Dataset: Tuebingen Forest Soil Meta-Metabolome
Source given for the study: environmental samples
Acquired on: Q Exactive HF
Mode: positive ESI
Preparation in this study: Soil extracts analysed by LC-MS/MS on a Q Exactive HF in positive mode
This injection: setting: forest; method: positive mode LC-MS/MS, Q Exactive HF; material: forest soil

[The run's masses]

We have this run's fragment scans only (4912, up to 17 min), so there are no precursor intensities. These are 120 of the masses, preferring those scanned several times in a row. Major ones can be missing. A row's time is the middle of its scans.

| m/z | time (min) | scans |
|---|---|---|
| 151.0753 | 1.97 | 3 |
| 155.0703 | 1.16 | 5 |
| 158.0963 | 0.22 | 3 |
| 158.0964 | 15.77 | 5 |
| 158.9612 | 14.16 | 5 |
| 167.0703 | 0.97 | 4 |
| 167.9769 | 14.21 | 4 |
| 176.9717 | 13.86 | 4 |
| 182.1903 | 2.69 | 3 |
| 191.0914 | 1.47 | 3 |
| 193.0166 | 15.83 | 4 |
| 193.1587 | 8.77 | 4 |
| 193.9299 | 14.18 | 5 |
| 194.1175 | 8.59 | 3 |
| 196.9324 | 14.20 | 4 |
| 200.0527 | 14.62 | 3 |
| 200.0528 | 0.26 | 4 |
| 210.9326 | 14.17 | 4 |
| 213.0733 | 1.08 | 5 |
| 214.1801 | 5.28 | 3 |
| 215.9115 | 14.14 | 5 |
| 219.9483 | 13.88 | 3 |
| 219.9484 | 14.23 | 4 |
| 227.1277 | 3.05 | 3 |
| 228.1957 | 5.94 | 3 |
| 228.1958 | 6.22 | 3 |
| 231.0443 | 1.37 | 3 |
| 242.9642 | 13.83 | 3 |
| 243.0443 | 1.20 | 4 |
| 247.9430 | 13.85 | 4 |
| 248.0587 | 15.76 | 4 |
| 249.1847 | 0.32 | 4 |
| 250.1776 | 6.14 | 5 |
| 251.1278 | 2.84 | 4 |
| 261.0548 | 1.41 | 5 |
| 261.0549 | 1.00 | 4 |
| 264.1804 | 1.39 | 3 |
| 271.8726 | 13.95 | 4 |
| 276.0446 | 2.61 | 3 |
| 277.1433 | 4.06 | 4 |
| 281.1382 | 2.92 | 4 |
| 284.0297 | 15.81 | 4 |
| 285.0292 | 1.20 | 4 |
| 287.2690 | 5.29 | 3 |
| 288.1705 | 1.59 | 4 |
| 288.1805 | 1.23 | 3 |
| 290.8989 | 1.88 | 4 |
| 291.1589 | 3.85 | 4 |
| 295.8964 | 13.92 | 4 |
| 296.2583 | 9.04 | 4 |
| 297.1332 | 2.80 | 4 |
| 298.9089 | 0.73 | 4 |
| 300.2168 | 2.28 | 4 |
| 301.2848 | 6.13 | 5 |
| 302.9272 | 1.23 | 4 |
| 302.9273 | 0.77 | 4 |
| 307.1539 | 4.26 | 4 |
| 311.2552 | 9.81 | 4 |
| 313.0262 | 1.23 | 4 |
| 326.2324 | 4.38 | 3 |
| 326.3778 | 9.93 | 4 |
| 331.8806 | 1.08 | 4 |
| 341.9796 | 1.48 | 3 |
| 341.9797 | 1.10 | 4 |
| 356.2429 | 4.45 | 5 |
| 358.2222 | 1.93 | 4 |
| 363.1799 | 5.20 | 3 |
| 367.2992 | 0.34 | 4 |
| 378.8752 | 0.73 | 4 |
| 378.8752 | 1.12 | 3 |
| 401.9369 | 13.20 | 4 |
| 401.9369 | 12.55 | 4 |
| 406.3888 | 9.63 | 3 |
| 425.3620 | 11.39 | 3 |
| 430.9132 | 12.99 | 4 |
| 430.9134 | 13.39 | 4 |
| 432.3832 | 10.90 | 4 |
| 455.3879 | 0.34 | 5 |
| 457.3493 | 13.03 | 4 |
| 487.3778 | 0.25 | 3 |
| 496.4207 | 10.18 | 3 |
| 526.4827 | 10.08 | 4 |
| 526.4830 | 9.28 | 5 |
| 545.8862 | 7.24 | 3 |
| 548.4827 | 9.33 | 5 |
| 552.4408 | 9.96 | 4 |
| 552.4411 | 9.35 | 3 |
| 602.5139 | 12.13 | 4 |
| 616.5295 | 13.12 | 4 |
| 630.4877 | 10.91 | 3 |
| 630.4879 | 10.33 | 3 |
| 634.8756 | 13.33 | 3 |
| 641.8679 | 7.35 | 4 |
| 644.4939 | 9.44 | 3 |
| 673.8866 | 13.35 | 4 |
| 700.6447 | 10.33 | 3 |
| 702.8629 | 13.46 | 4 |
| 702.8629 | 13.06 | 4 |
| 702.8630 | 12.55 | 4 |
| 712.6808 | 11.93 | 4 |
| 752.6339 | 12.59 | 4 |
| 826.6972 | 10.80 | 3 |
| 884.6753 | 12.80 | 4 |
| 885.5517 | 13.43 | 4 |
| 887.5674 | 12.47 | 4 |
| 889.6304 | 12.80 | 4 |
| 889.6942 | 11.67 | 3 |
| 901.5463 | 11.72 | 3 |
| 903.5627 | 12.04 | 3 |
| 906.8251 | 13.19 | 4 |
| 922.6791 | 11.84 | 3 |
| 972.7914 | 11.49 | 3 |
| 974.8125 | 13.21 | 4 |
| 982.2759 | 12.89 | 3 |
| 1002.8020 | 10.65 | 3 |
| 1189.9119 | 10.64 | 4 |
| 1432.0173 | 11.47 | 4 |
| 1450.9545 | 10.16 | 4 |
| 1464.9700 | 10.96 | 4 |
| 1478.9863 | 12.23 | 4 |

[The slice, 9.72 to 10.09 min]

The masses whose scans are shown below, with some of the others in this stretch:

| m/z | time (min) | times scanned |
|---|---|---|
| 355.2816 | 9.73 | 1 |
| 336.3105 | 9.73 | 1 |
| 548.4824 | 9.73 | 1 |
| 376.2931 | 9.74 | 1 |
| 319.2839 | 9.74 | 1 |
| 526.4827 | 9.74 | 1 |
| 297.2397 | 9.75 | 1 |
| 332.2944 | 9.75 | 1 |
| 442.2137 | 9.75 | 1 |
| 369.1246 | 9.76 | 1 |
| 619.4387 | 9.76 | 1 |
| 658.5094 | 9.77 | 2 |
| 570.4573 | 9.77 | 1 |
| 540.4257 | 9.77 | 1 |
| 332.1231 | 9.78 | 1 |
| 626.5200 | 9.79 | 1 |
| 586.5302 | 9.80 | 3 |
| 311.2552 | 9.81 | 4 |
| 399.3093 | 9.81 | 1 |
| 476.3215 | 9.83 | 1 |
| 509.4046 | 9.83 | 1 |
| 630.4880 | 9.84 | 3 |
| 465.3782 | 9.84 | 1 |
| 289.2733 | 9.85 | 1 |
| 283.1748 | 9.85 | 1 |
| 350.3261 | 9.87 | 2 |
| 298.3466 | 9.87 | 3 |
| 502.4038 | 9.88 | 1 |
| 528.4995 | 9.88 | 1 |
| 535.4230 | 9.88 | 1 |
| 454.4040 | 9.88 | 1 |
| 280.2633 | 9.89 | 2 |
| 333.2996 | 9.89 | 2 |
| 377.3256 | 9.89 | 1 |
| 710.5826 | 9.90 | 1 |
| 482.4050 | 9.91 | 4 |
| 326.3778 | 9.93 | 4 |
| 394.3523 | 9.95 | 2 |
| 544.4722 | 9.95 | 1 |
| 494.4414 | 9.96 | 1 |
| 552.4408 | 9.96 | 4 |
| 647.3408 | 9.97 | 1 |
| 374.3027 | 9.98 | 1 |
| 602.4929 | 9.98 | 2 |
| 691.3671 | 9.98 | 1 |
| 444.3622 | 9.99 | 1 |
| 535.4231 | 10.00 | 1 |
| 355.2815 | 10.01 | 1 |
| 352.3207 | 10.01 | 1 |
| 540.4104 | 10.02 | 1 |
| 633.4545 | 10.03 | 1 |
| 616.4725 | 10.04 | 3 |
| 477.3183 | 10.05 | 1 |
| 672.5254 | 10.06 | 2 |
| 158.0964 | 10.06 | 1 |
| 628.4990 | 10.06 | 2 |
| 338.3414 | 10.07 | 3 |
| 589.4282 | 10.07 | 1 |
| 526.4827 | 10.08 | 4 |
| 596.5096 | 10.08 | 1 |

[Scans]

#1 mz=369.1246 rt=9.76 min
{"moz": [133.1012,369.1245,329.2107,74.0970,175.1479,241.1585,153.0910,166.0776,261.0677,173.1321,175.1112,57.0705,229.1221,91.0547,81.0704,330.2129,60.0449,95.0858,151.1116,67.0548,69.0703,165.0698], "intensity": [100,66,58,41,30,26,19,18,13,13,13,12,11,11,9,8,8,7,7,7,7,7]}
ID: Ion formula C21H22O4P+; adduct and structure open. A better scan would help confirm this.

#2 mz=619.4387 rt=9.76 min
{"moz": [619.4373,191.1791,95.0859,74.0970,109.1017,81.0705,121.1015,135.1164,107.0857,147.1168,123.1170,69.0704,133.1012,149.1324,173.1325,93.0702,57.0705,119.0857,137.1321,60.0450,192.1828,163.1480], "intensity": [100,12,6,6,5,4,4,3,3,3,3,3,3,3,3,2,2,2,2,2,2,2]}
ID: Ion formula probably C31H64NaO10+. Another ion of the same compound would help confirm this.
Assigned peaks:
  57.0705 C4H9+
  69.0704 C5H9+
  81.0705 C6H9+
  93.0702 C7H9+
  95.0859 C7H11+
  107.0857 C8H11+
  109.1017 C8H13+
  119.0857 C9H11+
  123.1170 C9H15+
  135.1164 C10H15+
  137.1321 C10H17+
  147.1168 C11H15+
  149.1324 C11H17+
  163.1480 C12H19+
  173.1325 C13H17+
  191.1791 C14H23+
  619.4373 C31H64NaO10+ precursor

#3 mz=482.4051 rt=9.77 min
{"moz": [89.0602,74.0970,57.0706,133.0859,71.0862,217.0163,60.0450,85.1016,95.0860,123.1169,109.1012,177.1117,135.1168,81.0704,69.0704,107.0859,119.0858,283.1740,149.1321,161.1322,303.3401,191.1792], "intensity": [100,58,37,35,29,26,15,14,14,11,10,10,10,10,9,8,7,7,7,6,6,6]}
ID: Ion formula C25H56NO7+; adduct and structure open. Likely class: Organooxygen compounds.
Assigned peaks:
  57.0706 C4H9+
  69.0704 C5H9+
  71.0862 C5H11+
  81.0704 C6H9+
  85.1016 C6H13+
  95.0860 C7H11+
  107.0859 C8H11+
  109.1012 C8H13+
  119.0858 C9H11+
  123.1169 C9H15+
  135.1168 C10H15+
  149.1321 C11H17+
  161.1322 C12H17+
  191.1792 C14H23+

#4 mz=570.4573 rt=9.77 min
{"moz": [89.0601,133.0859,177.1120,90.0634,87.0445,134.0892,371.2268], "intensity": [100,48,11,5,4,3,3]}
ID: Likely formula C29H60O9 ([M+NH4]+, ion C29H64NO9+). Likely class: Organooxygen compounds.
Chance of each structure for C29H60O9 [M+NH4]+:
  CCCCCCCCCCCC(C)OCCOCCOCCOCCOCCOCCOCCOCCO, p=26%
  CCCCCCCCCCCCCOCCOCCOCCOCCOCCOCCOCCOCCO, p=14%
  CCCCCCCCCCC(CC)OCCOCCOCCOCCOCCOCCOCCOCCO (in silico), p=4%
  CCCCCCC(CCCCCC)OCCOCCOCCOCCOCCOCCOCCOCCO (in silico), p=3%
  other, p=53%
Assigned peaks:
  87.0445 C4H7O2+
  89.0601 C4H9O2+
  177.1120 C8H17O4+

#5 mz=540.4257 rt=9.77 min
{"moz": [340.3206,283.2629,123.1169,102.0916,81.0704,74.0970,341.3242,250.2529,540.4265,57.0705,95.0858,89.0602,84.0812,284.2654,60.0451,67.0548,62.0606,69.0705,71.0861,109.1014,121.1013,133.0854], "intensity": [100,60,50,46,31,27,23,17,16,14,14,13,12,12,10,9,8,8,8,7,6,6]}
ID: Likely formula C31H57NO6 ([M+H]+, ion C31H58NO6+). Likely class: Fatty Acyls.
Chance of each structure for C31H57NO6 [M+H]+:
  CCCCCCCCCCCCCCCC(=O)OCCN1C(C)(C)CC(OC(=O)CCC(=O)O)CC1(C)C (in silico), p=23%
  other, p=77%
Assigned peaks:
  57.0705 C4H9+
  60.0451 C2H6NO+
  62.0606 C2H8NO+
  67.0548 C5H7+
  69.0705 C5H9+
  71.0861 C5H11+
  74.0970 C4H12N+
  81.0704 C6H9+
  84.0812 C5H10N+
  95.0858 C7H11+
  102.0916 C5H12NO+
  109.1014 C8H13+
  123.1169 C9H15+
  250.2529 C17H32N+
  283.2629 C18H35O2+
  540.4265 C31H58NO6+ precursor

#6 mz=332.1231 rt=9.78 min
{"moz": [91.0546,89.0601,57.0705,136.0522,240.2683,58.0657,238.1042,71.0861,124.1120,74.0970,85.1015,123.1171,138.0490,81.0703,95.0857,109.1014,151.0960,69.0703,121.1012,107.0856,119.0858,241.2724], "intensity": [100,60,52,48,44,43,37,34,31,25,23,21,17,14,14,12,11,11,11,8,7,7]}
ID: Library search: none. Formula: undetermined. By mass alone: 124.1120 C8H14N+, 123.1171 C9H15+, 119.0858 C9H11+, 109.1014 C8H13+, 107.0856 C8H11+, 95.0857 C7H11+, 91.0546 C7H7+, 89.0601 C4H9O2+, 85.1015 C6H13+, 81.0703 C6H9+, 74.0970 C4H12N+, 71.0861 C5H11+, 69.0703 C5H9+. Often a marker: 91.0546 (benzyl or tropylium), 89.0601 (polyethylene glycol unit); isomers are possible.

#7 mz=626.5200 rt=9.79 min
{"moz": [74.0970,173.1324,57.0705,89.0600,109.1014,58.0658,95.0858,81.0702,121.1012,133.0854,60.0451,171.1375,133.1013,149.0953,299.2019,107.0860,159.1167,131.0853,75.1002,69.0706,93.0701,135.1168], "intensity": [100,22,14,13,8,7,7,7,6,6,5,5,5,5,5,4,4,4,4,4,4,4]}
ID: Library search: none. Formula: undetermined. By mass alone: 173.1324 C13H17+, 109.1014 C8H13+, 95.0858 C7H11+, 89.0600 C4H9O2+, 81.0702 C6H9+, 74.0970 C4H12N+.

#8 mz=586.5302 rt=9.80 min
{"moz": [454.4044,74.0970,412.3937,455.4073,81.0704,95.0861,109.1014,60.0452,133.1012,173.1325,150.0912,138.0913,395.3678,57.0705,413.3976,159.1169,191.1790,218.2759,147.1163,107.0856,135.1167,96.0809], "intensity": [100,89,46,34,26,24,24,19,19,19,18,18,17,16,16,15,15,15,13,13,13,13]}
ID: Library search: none. Formula candidates: C37H68N3O2+, score 0.40. By mass alone: 173.1325 C13H17+, 159.1169 C12H15+, 150.0912 C9H12NO+, 138.0913 C8H12NO+, 135.1167 C10H15+, 109.1014 C8H13+, 107.0856 C8H11+, 96.0809 C6H10N+, 95.0861 C7H11+, 81.0704 C6H9+, 74.0970 C4H12N+.

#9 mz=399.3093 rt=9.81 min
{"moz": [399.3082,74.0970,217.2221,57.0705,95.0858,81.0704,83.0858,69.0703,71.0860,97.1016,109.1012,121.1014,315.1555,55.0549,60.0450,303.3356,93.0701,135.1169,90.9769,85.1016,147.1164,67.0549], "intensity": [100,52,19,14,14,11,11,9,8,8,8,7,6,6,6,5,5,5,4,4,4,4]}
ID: Ion formula probably C21H44NaO5+. Another ion of the same compound would help confirm this.
Assigned peaks:
  55.0549 C4H7+
  57.0705 C4H9+
  67.0549 C5H7+
  69.0703 C5H9+
  71.0860 C5H11+
  81.0704 C6H9+
  83.0858 C6H11+
  85.1016 C6H13+
  93.0701 C7H9+
  95.0858 C7H11+
  97.1016 C7H13+
  109.1012 C8H13+
  135.1169 C10H15+
  147.1164 C11H15+
  399.3082 C21H44NaO5+ precursor

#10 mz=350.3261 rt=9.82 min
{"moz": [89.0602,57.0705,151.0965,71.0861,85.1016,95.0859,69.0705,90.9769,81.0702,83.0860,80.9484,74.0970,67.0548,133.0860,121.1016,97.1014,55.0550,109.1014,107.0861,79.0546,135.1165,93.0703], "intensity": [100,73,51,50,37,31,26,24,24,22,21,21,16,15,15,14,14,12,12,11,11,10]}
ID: Ion formula probably C19H44NO4+. A better scan would help confirm this.
Assigned peaks:
  55.0550 C4H7+
  57.0705 C4H9+
  67.0548 C5H7+
  69.0705 C5H9+
  71.0861 C5H11+
  79.0546 C6H7+
  81.0702 C6H9+
  83.0860 C6H11+
  85.1016 C6H13+
  93.0703 C7H9+
  95.0859 C7H11+
  97.1014 C7H13+
  107.0861 C8H11+
  109.1014 C8H13+
  135.1165 C10H15+
  151.0965 C6H15O4+

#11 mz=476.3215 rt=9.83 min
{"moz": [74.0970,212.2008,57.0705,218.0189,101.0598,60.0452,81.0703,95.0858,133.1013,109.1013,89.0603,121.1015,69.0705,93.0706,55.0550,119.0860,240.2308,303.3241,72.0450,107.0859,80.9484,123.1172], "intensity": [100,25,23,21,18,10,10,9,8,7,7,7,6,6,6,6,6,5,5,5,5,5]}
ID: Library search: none. Formula candidates: C24H46NO8+, score 0.66. If C24H46NO8+: fragment formulas: 212.2008 C13H26NO+, 123.1172 C9H15+, 119.0860 C9H11+, 109.1013 C8H13+, 107.0859 C8H11+, 101.0598 C5H9O2+, 95.0858 C7H11+, 93.0706 C7H9+, 89.0603 C4H9O2+, 81.0703 C6H9+, 69.0705 C5H9+, 57.0705 C4H9+, 55.0550 C4H7+.

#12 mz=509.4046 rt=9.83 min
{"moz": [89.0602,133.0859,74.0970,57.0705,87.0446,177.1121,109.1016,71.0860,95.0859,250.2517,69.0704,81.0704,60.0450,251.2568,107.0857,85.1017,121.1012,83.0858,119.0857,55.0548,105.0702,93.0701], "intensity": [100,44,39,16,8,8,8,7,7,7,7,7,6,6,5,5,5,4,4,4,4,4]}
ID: Ion formula probably C27H57O8+.
Assigned peaks:
  57.0705 C4H9+
  69.0704 C5H9+
  71.0860 C5H11+
  81.0704 C6H9+
  83.0858 C6H11+
  85.1017 C6H13+
  87.0446 C4H7O2+
  95.0859 C7H11+
  107.0857 C8H11+
  109.1016 C8H13+

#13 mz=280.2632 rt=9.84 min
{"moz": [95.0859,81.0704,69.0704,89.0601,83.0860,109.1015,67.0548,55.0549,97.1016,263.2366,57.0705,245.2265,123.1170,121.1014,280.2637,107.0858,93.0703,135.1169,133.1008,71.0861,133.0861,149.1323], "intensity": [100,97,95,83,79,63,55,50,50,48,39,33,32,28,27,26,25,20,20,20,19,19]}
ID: Tentatively the lipid FA 18:2 amide (C18H33NO, [M+H]+).
Assigned peaks:
  55.0549 C4H7+
  57.0705 C4H9+
  67.0548 C5H7+
  69.0704 C5H9+
  71.0861 C5H11+
  81.0704 C6H9+
  83.0860 C6H11+
  93.0703 C7H9+
  95.0859 C7H11+
  97.1016 C7H13+
  107.0858 C8H11+
  109.1015 C8H13+
  123.1170 C9H15+
  135.1169 C10H15+
  149.1323 C11H17+
  245.2265 C18H29+ (H2O + NH3 lost)
  263.2366 C18H31O+ (NH3 lost)
  280.2637 C18H34NO+ precursor

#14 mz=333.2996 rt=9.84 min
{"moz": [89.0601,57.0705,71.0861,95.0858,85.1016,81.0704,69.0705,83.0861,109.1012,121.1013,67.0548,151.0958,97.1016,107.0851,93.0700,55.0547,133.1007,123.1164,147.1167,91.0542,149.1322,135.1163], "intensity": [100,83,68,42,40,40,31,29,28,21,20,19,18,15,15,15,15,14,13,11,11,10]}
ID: [M+H]+ of C19H40O4; a weak lead is 2-[2-(2-tridecoxyethoxy)ethoxy]ethanol, CCCCCCCCCCCCCOCCOCCOCCO or something close to it. Likely class: Organooxygen compounds.
Chance of each structure for C19H40O4 [M+H]+:
  2-[2-(2-tridecoxyethoxy)ethoxy]ethanol, CCCCCCCCCCCCCOCCOCCOCCO, p=37%
  other, p=63%
Assigned peaks:
  55.0547 C4H7+
  57.0705 C4H9+
  67.0548 C5H7+
  69.0705 C5H9+
  71.0861 C5H11+
  81.0704 C6H9+
  83.0861 C6H11+
  85.1016 C6H13+
  91.0542 C7H7+
  93.0700 C7H9+
  95.0858 C7H11+
  97.1016 C7H13+
  107.0851 C8H11+
  109.1012 C8H13+
  123.1164 C9H15+
  135.1163 C10H15+
  147.1167 C11H15+
  149.1322 C11H17+

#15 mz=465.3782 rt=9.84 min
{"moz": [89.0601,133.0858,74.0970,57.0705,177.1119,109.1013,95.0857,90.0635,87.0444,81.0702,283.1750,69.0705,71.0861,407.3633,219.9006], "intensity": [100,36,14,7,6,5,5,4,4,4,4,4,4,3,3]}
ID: Likely formula C25H52O7 ([M+H]+, ion C25H53O7+).
Chance of each structure for C25H52O7 [M+H]+:
  CCCCCCCCCCCCCOCCOCCOCCOCCOCCOCCO, p=28%
  other, p=72%
Assigned peaks:
  57.0705 C4H9+
  81.0702 C6H9+
  87.0444 C4H7O2+
  95.0857 C7H11+
  109.1013 C8H13+
  283.1750 C12H27O7+

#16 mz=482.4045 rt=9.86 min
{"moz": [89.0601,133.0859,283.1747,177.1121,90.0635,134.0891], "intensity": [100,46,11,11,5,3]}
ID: Likely formula C25H52O7 ([M+NH4]+, ion C25H56NO7+). Likely class: Organooxygen compounds.
Chance of each structure for C25H52O7 [M+NH4]+:
  CCCCCCCCCCCCCOCCOCCOCCOCCOCCOCCO, p=21%
  CCCCCCCCCCCC(C)OCCOCCOCCOCCOCCOCCO (in silico), p=12%
  CC(C)CCCCCCCCCCOCCOCCOCCOCCOCCOCCO, p=3%
  other, p=64%

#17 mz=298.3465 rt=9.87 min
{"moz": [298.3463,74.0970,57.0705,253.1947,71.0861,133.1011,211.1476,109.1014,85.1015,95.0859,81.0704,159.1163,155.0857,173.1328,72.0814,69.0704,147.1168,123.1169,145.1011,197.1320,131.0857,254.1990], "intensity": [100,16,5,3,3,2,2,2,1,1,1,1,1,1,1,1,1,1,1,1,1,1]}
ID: Ion formula C20H44N+; adduct and structure open. Likely class: Organonitrogen compounds.
Assigned peaks:
  57.0705 C4H9+
  69.0704 C5H9+
  71.0861 C5H11+
  72.0814 C4H10N+
  74.0970 C4H12N+
  85.1015 C6H13+
  298.3463 C20H44N+ precursor

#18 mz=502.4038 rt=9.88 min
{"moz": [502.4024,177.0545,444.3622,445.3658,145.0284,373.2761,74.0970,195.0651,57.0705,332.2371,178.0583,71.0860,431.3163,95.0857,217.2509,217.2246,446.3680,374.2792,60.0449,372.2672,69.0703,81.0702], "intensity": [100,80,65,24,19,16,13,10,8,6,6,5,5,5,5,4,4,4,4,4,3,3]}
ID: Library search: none. Formula: undetermined. By mass alone: 95.0857 C7H11+, 74.0970 C4H12N+, 71.0860 C5H11+.

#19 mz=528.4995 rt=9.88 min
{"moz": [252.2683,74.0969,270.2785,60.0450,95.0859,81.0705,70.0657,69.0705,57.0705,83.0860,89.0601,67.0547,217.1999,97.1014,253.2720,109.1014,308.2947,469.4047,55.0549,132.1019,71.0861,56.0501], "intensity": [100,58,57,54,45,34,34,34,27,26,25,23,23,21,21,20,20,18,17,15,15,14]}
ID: Likely formula C32H65NO4 ([M+H]+, ion C32H66NO4+). Likely class: Sphingolipids.
Assigned peaks:
  55.0549 C4H7+
  56.0501 C3H6N+
  57.0705 C4H9+
  60.0450 C2H6NO+
  67.0547 C5H7+
  69.0705 C5H9+
  70.0657 C4H8N+
  71.0861 C5H11+
  74.0969 C4H12N+
  81.0705 C6H9+
  83.0860 C6H11+
  95.0859 C7H11+
  97.1014 C7H13+
  109.1014 C8H13+
  132.1019 C6H14NO2+
  252.2683 C17H34N+

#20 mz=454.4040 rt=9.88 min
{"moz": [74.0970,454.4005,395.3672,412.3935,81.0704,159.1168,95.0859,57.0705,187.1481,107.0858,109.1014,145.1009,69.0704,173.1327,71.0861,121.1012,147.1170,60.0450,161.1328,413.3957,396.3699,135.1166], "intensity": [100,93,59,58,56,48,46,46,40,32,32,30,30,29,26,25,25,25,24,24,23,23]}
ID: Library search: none. Formula candidates: C31H52NO+, score 0.85. The first would be C31H51NO as [M+H]+. If C31H52NO+: assigned ions: 412.3935 C29H50N+, 395.3672 C29H47+, 187.1481 C14H19+, 173.1327 C13H17+, 161.1328 C12H17+, 159.1168 C12H15+, 147.1170 C11H15+, 145.1009 C11H13+, 135.1166 C10H15+, 109.1014 C8H13+, 107.0858 C8H11+, 95.0859 C7H11+, 81.0704 C6H9+, 74.0970 C4H12N+, 71.0861 C5H11+, 69.0704 C5H9+, 60.0450 C2H6NO+, 57.0705 C4H9+. Precursor loses C2H2O to 412.3935.

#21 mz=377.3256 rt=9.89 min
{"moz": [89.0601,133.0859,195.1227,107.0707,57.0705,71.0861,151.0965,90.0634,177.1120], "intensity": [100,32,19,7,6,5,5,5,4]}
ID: [M+H]+ of C21H44O5; a weak lead is 2-[2-[2-(2-tridecoxyethoxy)ethoxy]ethoxy]ethanol, CCCCCCCCCCCCCOCCOCCOCCOCCO or something close to it. Likely class: Organooxygen compounds.
Assigned peaks:
  57.0705 C4H9+
  71.0861 C5H11+
  107.0707 C4H11O3+
  151.0965 C6H15O4+
  195.1227 C8H19O5+

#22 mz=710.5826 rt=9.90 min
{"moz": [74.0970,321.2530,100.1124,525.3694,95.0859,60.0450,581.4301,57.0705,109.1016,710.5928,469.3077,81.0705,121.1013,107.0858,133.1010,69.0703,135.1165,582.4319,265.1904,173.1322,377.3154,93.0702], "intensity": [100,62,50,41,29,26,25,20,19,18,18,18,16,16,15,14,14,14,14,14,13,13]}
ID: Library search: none. Formula: undetermined. By mass alone: 109.1016 C8H13+, 107.0858 C8H11+, 100.1124 C6H14N+, 95.0859 C7H11+, 93.0702 C7H9+, 74.0970 C4H12N+, 69.0703 C5H9+.

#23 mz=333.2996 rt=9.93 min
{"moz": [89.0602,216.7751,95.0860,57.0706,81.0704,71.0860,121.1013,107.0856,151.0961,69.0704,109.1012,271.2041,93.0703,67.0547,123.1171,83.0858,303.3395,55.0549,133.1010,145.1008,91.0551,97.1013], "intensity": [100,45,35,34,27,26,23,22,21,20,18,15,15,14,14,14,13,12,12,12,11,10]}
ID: Ion formula probably C19H41O4+.
Chance of each structure for C19H40O4 [M+H]+:
  2-[2-(2-tridecoxyethoxy)ethoxy]ethanol, CCCCCCCCCCCCCOCCOCCOCCO, p=18%
  1-O-(2R-hydroxy-hexadecyl)-glycerol, CCCCCCCCCCCCCCC(O)COCC(O)CO, p=12%
  2,12-diethyl-2,12-dimethyltridecane-1,3,11,13-tetrol, CCC(C)(CO)C(O)CCCCCCCC(O)C(C)(CC)CO, p=5%
  1-O-(1-hydroxyhexadecyl)-glycerol, CCCCCCCCCCCCCCCC(O)OCC(O)CO, p=4%
  3-(2-methoxypentadecoxy)propane-1,2-diol, CCCCCCCCCCCCCC(COCC(O)CO)OC, p=3%
  other, p=58%
Assigned peaks:
  55.0549 C4H7+
  57.0706 C4H9+
  67.0547 C5H7+
  69.0704 C5H9+
  71.0860 C5H11+
  81.0704 C6H9+
  83.0858 C6H11+
  91.0551 C7H7+
  93.0703 C7H9+
  95.0860 C7H11+
  97.1013 C7H13+
  107.0856 C8H11+
  109.1012 C8H13+
  123.1171 C9H15+
  151.0961 C6H15O4+

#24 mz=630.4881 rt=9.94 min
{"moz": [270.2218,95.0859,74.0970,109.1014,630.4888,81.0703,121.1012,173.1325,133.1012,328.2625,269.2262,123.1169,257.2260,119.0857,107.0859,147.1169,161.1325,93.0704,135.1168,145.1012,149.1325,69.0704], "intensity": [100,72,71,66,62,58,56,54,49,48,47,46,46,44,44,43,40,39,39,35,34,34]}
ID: Ion formula probably C42H64NO3+. Another ion of the same compound would help confirm this.
Assigned peaks:
  69.0704 C5H9+
  74.0970 C4H12N+
  81.0703 C6H9+
  93.0704 C7H9+
  95.0859 C7H11+
  107.0859 C8H11+
  109.1014 C8H13+
  119.0857 C9H11+
  123.1169 C9H15+
  135.1168 C10H15+
  145.1012 C11H13+
  147.1169 C11H15+
  149.1325 C11H17+
  161.1325 C12H17+
  173.1325 C13H17+
  257.2260 C19H29+
  269.2262 C20H29+
  270.2218 C19H28N+
  630.4888 C42H64NO3+ precursor

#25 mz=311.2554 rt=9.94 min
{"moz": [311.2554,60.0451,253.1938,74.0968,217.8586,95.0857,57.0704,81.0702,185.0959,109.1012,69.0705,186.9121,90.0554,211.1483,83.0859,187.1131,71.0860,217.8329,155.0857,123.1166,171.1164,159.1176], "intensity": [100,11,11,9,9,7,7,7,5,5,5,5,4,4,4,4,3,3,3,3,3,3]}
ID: Ion formula C17H36NaO3+; adduct and structure open. Another ion of the same compound would help confirm this.

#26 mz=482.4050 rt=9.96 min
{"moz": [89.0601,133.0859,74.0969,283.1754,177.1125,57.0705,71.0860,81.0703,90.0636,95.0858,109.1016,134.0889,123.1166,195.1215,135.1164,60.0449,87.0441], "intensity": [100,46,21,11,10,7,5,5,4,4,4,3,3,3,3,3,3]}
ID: Ion formula C25H56NO7+; adduct and structure open. Likely class: Organooxygen compounds.
Assigned peaks:
  57.0705 C4H9+
  71.0860 C5H11+
  81.0703 C6H9+
  95.0858 C7H11+
  109.1016 C8H13+
  283.1754 C12H27O7+

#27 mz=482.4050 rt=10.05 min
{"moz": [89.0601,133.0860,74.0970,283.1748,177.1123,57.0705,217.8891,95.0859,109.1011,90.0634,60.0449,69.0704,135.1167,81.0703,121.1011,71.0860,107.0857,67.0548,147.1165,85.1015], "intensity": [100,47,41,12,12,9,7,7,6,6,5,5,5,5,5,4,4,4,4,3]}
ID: Ion formula C25H56NO7+; adduct and structure open. Likely class: Organooxygen compounds.
Assigned peaks:
  57.0705 C4H9+
  69.0704 C5H9+
  81.0703 C6H9+
  95.0859 C7H11+
  109.1011 C8H13+
  135.1167 C10H15+
  283.1748 C12H27O7+

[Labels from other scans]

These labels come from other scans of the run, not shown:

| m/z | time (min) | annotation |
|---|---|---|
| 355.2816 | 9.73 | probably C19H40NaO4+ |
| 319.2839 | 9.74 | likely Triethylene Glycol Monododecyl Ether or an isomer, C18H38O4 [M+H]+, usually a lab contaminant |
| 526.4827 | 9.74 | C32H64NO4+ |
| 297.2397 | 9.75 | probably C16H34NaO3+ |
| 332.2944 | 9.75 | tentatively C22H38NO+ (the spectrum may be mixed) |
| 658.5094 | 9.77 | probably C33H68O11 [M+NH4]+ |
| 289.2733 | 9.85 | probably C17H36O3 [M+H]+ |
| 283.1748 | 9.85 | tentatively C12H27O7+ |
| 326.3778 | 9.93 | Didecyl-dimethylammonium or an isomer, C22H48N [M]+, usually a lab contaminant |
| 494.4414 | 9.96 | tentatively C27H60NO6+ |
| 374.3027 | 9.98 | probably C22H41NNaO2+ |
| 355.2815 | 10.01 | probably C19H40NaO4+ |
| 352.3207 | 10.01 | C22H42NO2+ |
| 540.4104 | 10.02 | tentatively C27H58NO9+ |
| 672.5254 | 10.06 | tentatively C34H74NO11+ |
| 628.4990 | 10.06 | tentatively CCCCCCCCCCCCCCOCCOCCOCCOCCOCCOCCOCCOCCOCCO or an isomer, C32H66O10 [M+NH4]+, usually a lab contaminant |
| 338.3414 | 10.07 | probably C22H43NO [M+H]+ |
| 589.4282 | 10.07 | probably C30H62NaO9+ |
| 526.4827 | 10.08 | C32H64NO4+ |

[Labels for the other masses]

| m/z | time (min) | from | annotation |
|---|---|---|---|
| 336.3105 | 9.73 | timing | probably [M+NH4]+ of the molecule that gives 319.2839 (likely Triethylene Glycol Monododecyl Ether or an isomer), usually a lab contaminant |
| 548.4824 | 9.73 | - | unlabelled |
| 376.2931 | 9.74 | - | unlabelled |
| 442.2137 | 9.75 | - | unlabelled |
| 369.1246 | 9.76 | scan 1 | probably C21H22O4P+ |
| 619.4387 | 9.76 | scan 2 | tentatively C31H64NaO10+ |
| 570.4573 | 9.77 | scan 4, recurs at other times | probably C29H60O9 [M+NH4]+ (perhaps background, or a peak's tail) |
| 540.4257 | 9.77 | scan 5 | probably C31H57NO6 [M+H]+ |
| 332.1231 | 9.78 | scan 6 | unlabelled |
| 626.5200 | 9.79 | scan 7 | unlabelled |
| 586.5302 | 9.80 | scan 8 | unlabelled |
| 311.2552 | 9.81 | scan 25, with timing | probably [M+Na]+ of the molecule that gives 289.2733 (C17H36O3) |
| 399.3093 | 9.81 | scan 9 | tentatively C21H44NaO5+ |
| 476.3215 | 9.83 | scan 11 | unlabelled |
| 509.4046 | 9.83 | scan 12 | tentatively C27H57O8+ |
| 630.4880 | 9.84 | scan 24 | tentatively C42H64NO3+ |
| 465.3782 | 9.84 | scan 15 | probably C25H52O7 [M+H]+ |
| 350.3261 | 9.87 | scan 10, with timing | probably [M+NH4]+ of the molecule that gives 333.2996 (tentatively 2-[2-(2-tridecoxyethoxy)ethoxy]ethanol or an isomer), usually a lab contaminant |
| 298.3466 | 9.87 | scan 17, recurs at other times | C20H44N+ (perhaps background, or a peak's tail) |
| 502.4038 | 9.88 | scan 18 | unlabelled |
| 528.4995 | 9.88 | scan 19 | probably C32H65NO4 [M+H]+ |
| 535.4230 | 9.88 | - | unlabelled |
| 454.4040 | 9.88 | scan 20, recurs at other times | unlabelled (perhaps background, or a peak's tail) |
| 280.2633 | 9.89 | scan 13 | tentatively FA 18:2 amide, C18H33NO [M+H]+ |
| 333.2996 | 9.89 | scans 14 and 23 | tentatively 2-[2-(2-tridecoxyethoxy)ethoxy]ethanol or an isomer, C19H40O4 [M+H]+, usually a lab contaminant |
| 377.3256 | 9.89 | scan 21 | tentatively 2-[2-[2-(2-tridecoxyethoxy)ethoxy]ethoxy]ethanol or an isomer, C21H44O5 [M+H]+, usually a lab contaminant |
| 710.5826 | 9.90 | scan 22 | unlabelled |
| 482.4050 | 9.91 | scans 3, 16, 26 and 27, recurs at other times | probably C25H52O7 [M+NH4]+ (perhaps background, or a peak's tail) |
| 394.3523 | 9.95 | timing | probably [M+NH4]+ of the molecule that gives 377.3256 (C21H44O5), usually a lab contaminant |
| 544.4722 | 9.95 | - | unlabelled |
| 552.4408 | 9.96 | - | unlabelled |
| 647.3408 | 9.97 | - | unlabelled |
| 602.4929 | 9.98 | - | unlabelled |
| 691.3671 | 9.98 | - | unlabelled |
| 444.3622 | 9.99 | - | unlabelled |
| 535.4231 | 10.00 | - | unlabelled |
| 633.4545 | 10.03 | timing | probably [M+Na]+ of the molecule that gives 628.4990 (tentatively CCCCCCCCCCCCCCOCCOCCOCCOCCOCCOCCOCCOCCOCCO or an isomer), usually a lab contaminant |
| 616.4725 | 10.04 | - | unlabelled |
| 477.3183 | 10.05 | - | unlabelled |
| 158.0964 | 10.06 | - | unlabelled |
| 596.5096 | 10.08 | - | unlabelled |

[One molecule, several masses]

- At 9.74 min, 2 masses probably come from one molecule, likely Triethylene Glycol Monododecyl Ether or an isomer (C18H38O4), usually a lab contaminant: 319.2839 [M+H]+ and 336.3105 [M+NH4]+.
- At 9.85 min, 2 masses probably come from one molecule, C17H36O3: 289.2733 [M+H]+ and 311.2552 [M+Na]+.
- At 9.89 min, 2 masses probably come from one molecule, tentatively 2-[2-(2-tridecoxyethoxy)ethoxy]ethanol or an isomer (C19H40O4), usually a lab contaminant: 333.2996 [M+H]+ and 350.3261 [M+NH4]+.
- At 9.89 min, 2 masses probably come from one molecule, tentatively 2-[2-[2-(2-tridecoxyethoxy)ethoxy]ethoxy]ethanol or an isomer (C21H44O5), usually a lab contaminant: 377.3256 [M+H]+ and 394.3523 [M+NH4]+.
- At 10.06 min, 2 masses probably come from one molecule, tentatively CCCCCCCCCCCCCCOCCOCCOCCOCCOCCOCCOCCOCCOCCO or an isomer (C32H66O10), usually a lab contaminant: 628.4990 [M+NH4]+ and 633.4545 [M+Na]+.